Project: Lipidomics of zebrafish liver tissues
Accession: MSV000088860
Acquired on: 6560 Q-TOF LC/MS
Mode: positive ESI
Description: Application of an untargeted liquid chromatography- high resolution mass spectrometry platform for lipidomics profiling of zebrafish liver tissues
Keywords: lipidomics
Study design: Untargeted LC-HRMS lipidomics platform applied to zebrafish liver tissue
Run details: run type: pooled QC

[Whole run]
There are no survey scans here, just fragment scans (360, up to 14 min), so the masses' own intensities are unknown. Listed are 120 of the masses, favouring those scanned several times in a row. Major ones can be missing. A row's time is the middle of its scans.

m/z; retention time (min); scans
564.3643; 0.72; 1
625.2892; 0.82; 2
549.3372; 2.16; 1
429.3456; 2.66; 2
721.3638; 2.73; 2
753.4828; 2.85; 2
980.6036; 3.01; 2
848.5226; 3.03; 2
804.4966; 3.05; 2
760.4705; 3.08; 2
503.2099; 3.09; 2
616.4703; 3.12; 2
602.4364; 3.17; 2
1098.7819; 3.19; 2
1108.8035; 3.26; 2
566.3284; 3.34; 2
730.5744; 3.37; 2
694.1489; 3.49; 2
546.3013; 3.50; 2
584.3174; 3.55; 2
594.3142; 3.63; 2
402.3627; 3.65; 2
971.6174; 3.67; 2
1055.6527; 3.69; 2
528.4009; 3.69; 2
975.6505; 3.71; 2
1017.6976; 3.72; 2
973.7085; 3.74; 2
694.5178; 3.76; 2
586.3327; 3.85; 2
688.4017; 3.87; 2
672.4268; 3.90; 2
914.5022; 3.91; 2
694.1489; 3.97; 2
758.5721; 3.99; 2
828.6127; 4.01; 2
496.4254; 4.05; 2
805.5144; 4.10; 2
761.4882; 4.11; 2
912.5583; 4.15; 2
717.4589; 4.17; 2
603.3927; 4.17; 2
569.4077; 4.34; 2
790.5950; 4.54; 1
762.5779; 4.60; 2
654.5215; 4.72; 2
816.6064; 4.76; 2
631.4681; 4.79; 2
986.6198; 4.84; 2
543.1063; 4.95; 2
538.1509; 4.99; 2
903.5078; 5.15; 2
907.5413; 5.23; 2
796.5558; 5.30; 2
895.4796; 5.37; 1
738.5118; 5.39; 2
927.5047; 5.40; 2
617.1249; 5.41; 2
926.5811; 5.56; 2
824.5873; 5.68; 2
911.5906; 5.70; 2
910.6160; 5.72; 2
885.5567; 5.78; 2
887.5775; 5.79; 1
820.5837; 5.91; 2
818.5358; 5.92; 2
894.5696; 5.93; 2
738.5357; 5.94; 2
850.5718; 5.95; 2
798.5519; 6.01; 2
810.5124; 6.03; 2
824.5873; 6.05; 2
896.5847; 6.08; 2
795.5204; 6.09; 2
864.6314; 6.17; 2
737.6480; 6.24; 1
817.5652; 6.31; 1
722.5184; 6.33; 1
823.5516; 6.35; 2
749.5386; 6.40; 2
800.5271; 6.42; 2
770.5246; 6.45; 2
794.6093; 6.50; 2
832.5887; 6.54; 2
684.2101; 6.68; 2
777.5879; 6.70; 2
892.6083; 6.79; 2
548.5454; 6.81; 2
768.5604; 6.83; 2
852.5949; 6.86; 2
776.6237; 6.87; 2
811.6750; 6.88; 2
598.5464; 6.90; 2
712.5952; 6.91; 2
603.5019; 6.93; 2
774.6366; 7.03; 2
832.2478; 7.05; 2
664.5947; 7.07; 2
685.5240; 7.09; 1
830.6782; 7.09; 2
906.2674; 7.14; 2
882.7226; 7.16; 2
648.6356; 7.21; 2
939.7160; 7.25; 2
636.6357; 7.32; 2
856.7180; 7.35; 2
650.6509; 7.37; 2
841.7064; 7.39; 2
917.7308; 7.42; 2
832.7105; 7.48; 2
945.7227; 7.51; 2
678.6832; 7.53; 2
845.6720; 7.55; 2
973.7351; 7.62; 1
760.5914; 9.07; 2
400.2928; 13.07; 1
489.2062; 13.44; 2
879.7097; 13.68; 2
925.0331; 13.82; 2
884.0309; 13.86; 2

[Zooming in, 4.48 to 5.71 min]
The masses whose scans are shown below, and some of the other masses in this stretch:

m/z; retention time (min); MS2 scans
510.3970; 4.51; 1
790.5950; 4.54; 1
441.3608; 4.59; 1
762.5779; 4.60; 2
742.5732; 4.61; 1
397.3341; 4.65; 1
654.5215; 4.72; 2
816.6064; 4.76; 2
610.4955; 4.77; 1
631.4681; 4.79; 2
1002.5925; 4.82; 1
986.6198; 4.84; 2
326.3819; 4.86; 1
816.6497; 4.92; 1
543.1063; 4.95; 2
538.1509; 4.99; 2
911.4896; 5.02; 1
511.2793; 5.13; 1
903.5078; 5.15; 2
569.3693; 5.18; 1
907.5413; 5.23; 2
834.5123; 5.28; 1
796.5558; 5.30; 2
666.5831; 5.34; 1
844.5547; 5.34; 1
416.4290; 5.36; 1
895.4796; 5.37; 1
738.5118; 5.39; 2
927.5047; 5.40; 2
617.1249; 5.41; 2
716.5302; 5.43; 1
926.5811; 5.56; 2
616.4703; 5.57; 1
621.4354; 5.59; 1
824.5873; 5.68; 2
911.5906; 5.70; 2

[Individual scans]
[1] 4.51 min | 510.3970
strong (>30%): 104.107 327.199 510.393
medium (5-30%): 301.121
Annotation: Likely the lipid LPC O-18:0 (C26H56NO6P, [M+H]+). Estimated probability 0.75.
Fragment ions: 104.107: C5H14NO+; 510.393: precursor

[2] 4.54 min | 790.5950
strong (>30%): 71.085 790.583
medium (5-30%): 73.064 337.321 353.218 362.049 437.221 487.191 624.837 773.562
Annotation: Mass differences fit NH3 to 773.562. Fragments with one fitting formula: 71.085 C5H11+.

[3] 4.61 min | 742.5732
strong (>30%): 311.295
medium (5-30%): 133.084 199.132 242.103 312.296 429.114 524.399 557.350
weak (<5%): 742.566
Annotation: [M+NH4]+ of C38H76O12; a weak lead is CCCCCCCCCCCCCCCCCC(=O)OCCOCCOCCOCCOCCOCCOCCOCCOCCOCCO or something close to it. Estimated probability 0.66. Class: Fatty Acyls.
Fragment ions: 199.132: C11H19O3+; 242.103: C11H16NO5+; 311.295: C20H39O2+; 557.350: C26H53O12+; 742.566: precursor

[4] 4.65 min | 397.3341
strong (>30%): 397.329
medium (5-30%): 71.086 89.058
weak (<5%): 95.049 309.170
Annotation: Ion formula C24H45O4+; adduct and structure open. Estimated probability 0.91.
Fragment ions: 71.086: C5H11+; 95.049: C6H7O+; 397.329: precursor

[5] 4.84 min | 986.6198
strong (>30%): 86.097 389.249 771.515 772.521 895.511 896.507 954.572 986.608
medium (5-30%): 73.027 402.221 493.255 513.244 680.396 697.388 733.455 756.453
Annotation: Fragments with one fitting formula: 86.097 C5H12N+, 73.027 C3H5O2+. Commonly read as 86.097 (leucine or isoleucine immonium), though other structures fit.

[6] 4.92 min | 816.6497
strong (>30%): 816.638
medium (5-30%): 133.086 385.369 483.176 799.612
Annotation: Ion formula probably C42H90NO13+. Estimated probability 0.62.
Fragment ions: 133.086: C6H13O3+; 385.369: C24H49O3+; 799.612: C42H87O13+ (loss of NH3); 816.638: precursor
Ranked candidates for C42H86O13 [M+NH4]+: CCCCCCCCCCCCCCCCCCOCCOCCOCCOCCOCCOCCOCCOCCOCCOCCOCCOCCO, p=0.37; something else, p=0.63

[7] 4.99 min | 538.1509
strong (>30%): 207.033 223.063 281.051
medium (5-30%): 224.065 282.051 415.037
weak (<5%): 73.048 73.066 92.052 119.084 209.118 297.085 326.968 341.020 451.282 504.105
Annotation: Reads as siloxane background ion. Estimated probability 0.95.

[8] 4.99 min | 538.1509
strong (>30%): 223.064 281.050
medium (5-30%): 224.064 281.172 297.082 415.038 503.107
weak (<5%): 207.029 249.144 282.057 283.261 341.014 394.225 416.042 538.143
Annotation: Reads as siloxane background ion. Estimated probability 0.95.

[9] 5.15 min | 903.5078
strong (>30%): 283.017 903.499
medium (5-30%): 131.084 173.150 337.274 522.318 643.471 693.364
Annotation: Likely the lipid PI 38:7 (C47H77O13P, [M+Na]+). Estimated probability 0.76.
Fragment ions: 283.017: C6H13NaO9P+; 337.274: C21H37O3+; 903.499: precursor

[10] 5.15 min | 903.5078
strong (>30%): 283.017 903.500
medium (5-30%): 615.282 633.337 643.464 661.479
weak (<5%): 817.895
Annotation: Likely formula C47H77O13P ([M+Na]+, ion C47H77NaO13P+). Estimated probability 0.82. Class: Glycerophospholipids.

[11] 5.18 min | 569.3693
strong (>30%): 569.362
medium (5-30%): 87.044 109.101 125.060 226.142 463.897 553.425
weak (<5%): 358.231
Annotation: Fragments with one fitting formula: 109.101 C8H13+, 87.044 C4H7O2+.

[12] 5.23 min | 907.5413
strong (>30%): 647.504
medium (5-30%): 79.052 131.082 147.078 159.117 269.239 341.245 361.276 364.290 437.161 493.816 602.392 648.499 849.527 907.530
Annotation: Likely the lipid PI 40:8 (C49H79O13P, [M+H]+). Estimated probability 0.80.
Fragment ions: 159.117: C12H15+; 437.161: C25H25O7+; 849.527: C47H78O11P+ (loss of C2H2O2); 907.530: precursor

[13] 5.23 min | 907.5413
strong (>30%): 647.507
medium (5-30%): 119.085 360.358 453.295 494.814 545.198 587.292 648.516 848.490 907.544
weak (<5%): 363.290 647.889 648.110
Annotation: Likely the lipid PI 40:8 (C49H79O13P, [M+H]+). Estimated probability 0.78.
Fragment ions: 119.085: C9H11+; 363.290: C23H39O3+; 453.295: C22H46O7P+

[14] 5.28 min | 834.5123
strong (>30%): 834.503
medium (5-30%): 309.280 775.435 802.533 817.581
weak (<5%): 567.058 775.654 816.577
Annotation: Ion formula probably C44H78KNO9P+. Another ion of the same compound would help confirm this.

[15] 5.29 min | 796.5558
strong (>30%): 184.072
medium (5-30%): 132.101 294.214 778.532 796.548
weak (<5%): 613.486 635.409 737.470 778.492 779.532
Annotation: Likely the lipid PC 36:5;O (C44H78NO9P, [M+H]+). Estimated probability 0.86.
Fragment ions: 132.101: C6H14NO2+; 184.072: C5H15NO4P+; 635.409: C36H60O7P+; 778.532: C44H77NO8P+ (loss of H2O); 796.548: precursor

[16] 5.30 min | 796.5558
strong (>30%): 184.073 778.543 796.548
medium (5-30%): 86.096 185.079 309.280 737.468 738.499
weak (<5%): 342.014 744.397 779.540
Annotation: Likely the lipid PC 36:5;O (C44H78NO9P, [M+H]+). Estimated probability 0.86.
Fragment ions: 86.096: C5H12N+; 184.073: C5H15NO4P+; 309.280: C20H37O2+; 796.548: precursor

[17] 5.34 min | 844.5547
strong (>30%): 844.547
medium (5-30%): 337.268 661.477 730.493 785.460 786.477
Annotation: Likely formula C46H80NO9P ([M+Na]+, ion C46H80NNaO9P+). Estimated probability 0.77.
Fragment ions: 786.477: C43H72NaO9P+•; 844.547: precursor

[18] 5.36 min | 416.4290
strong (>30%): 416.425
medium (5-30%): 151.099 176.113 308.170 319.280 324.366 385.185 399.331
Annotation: Ion formula probably C29H54N+.

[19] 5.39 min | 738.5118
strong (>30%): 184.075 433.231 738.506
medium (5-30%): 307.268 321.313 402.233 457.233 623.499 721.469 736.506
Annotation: Ion formula C39H74NNaO8P+; adduct and structure open. Another ion of the same compound would help confirm this. Estimated probability 0.94.
Fragment ions: 184.075: C12H10NO+; 433.231: C19H39NaO7P+; 623.499: C34H72O7P+; 738.506: precursor

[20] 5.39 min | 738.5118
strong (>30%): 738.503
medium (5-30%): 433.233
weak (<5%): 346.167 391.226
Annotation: Ion formula probably C39H74NNaO8P+. Estimated probability 0.67. Class: Glycerophospholipids.
Ranked candidates for C39H74NO8P [M+Na]+: LNAPE 16:0/N-18:2, CCCCCC=CCC=CCCCCCCCC(=O)NCCOP(=O)(O)OCC(O)COC(=O)CCCCCCCCCCCCCCC, p=0.24; CCCCCC=CCC=CCCCCCCCC(=O)NCCOP(=O)(O)OCC(COCCCCCCCCCCC(C)C)OC(=O)CC, p=0.06; CCCCCC=CCC=CCCCCCCCC(=O)NCCOP(=O)(O)OCC(COCCCCCCCCCCCCCC)OC(C)=O, p=0.03; something else, p=0.67

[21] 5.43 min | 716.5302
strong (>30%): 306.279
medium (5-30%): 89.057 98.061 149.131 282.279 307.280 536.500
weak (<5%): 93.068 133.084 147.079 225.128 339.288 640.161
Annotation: [M+H]+ of C39H74NO8P; a weak lead is LNAPE 16:0/N-18:2, CCCCCC=CCC=CCCCCCCCC(=O)NCCOP(=O)(O)OCC(O)COC(=O)CCCCCCCCCCCCCCC or something close to it. Estimated probability 0.58. Class: Glycerophospholipids.
Fragment ions: 98.061: C5H8NO+; 149.131: C11H17+; 225.128: C16H17O+; 282.279: C18H36NO+; 306.279: C20H36NO+; 536.500: C34H66NO3+

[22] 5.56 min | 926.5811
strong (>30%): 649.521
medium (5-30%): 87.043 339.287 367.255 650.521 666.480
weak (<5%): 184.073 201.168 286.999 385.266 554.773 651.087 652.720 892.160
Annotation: Ion formula probably C49H85NO13P+. Estimated probability 0.72.
Fragment ions: 87.043: C4H7O2+; 184.073: C5H15NO4P+; 339.287: C21H39O3+; 650.521: C35H72NO9+

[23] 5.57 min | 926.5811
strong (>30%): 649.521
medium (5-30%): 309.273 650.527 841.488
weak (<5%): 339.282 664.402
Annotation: Ion formula probably C49H85NO13P+. Estimated probability 0.72.
Fragment ions: 841.488: C44H74O13P+ (loss of C5H11N)

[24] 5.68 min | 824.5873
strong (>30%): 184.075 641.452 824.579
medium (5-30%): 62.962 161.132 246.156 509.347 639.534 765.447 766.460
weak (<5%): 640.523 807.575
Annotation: Likely formula C46H82NO9P ([M+H]+, ion C46H83NO9P+). Estimated probability 0.82.
Fragment ions: 161.132: C12H17+; 184.075: C12H10NO+; 641.452: C36H66O7P+; 824.579: precursor

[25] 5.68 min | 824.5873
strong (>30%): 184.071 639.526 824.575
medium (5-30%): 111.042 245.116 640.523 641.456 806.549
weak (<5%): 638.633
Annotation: Likely formula C46H82NO9P ([M+H]+, ion C46H83NO9P+). Estimated probability 0.80.
Fragment ions: 245.116: C15H17O3+; 641.456: C36H66O7P+; 806.549: C46H79O9P+•; 824.575: precursor

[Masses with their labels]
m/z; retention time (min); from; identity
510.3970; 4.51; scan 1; likely LPC O-18:0, C26H56NO6P [M+H]+
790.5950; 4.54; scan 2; unlabelled
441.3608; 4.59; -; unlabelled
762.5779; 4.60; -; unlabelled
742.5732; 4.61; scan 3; tentatively CCCCCCCCCCCCCCCCCC(=O)OCCOCCOCCOCCOCCOCCOCCOCCOCCOCCO or an isomer, C38H76O12 [M+NH4]+, usually a lab contaminant
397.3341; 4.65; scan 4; C24H45O4+
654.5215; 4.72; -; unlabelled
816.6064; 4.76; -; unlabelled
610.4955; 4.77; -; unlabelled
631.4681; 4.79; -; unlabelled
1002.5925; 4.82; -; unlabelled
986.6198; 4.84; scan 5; unlabelled
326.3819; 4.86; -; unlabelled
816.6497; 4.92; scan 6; tentatively C42H90NO13+
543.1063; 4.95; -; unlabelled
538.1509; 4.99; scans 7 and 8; probably a siloxane background ion
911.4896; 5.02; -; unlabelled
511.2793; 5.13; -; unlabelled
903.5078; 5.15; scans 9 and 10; likely PI 38:7, C47H77O13P [M+Na]+
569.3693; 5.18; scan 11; unlabelled
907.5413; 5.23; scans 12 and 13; likely PI 40:8, C49H79O13P [M+H]+
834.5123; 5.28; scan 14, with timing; probably [M+K]+ of the molecule that gives 796.5558 (likely PC 36:5;O)
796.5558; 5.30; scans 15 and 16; likely PC 36:5;O, C44H78NO9P [M+H]+
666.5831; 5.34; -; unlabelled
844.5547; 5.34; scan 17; probably C46H80NO9P [M+Na]+
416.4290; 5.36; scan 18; tentatively C29H54N+
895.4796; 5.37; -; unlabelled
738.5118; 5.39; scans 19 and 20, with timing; probably [M+Na]+ of the molecule that gives 716.5302 (tentatively LNAPE 16:0/N-18:2 or an isomer)
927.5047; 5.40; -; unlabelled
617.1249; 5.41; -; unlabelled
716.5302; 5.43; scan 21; tentatively LNAPE 16:0/N-18:2 or an isomer, C39H74NO8P [M+H]+
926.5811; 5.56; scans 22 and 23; tentatively C49H85NO13P+
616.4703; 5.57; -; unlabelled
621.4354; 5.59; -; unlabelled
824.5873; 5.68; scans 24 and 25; probably C46H82NO9P [M+H]+
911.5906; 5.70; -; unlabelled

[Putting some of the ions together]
- At 5.30 min, 2 masses probably come from one molecule, likely PC 36:5;O (C44H78NO9P): 796.5558 [M+H]+ and 834.5123 [M+K]+.
- At 5.43 min, 2 masses probably come from one molecule, tentatively LNAPE 16:0/N-18:2 or an isomer (C39H74NO8P): 716.5302 [M+H]+ and 738.5118 [M+Na]+.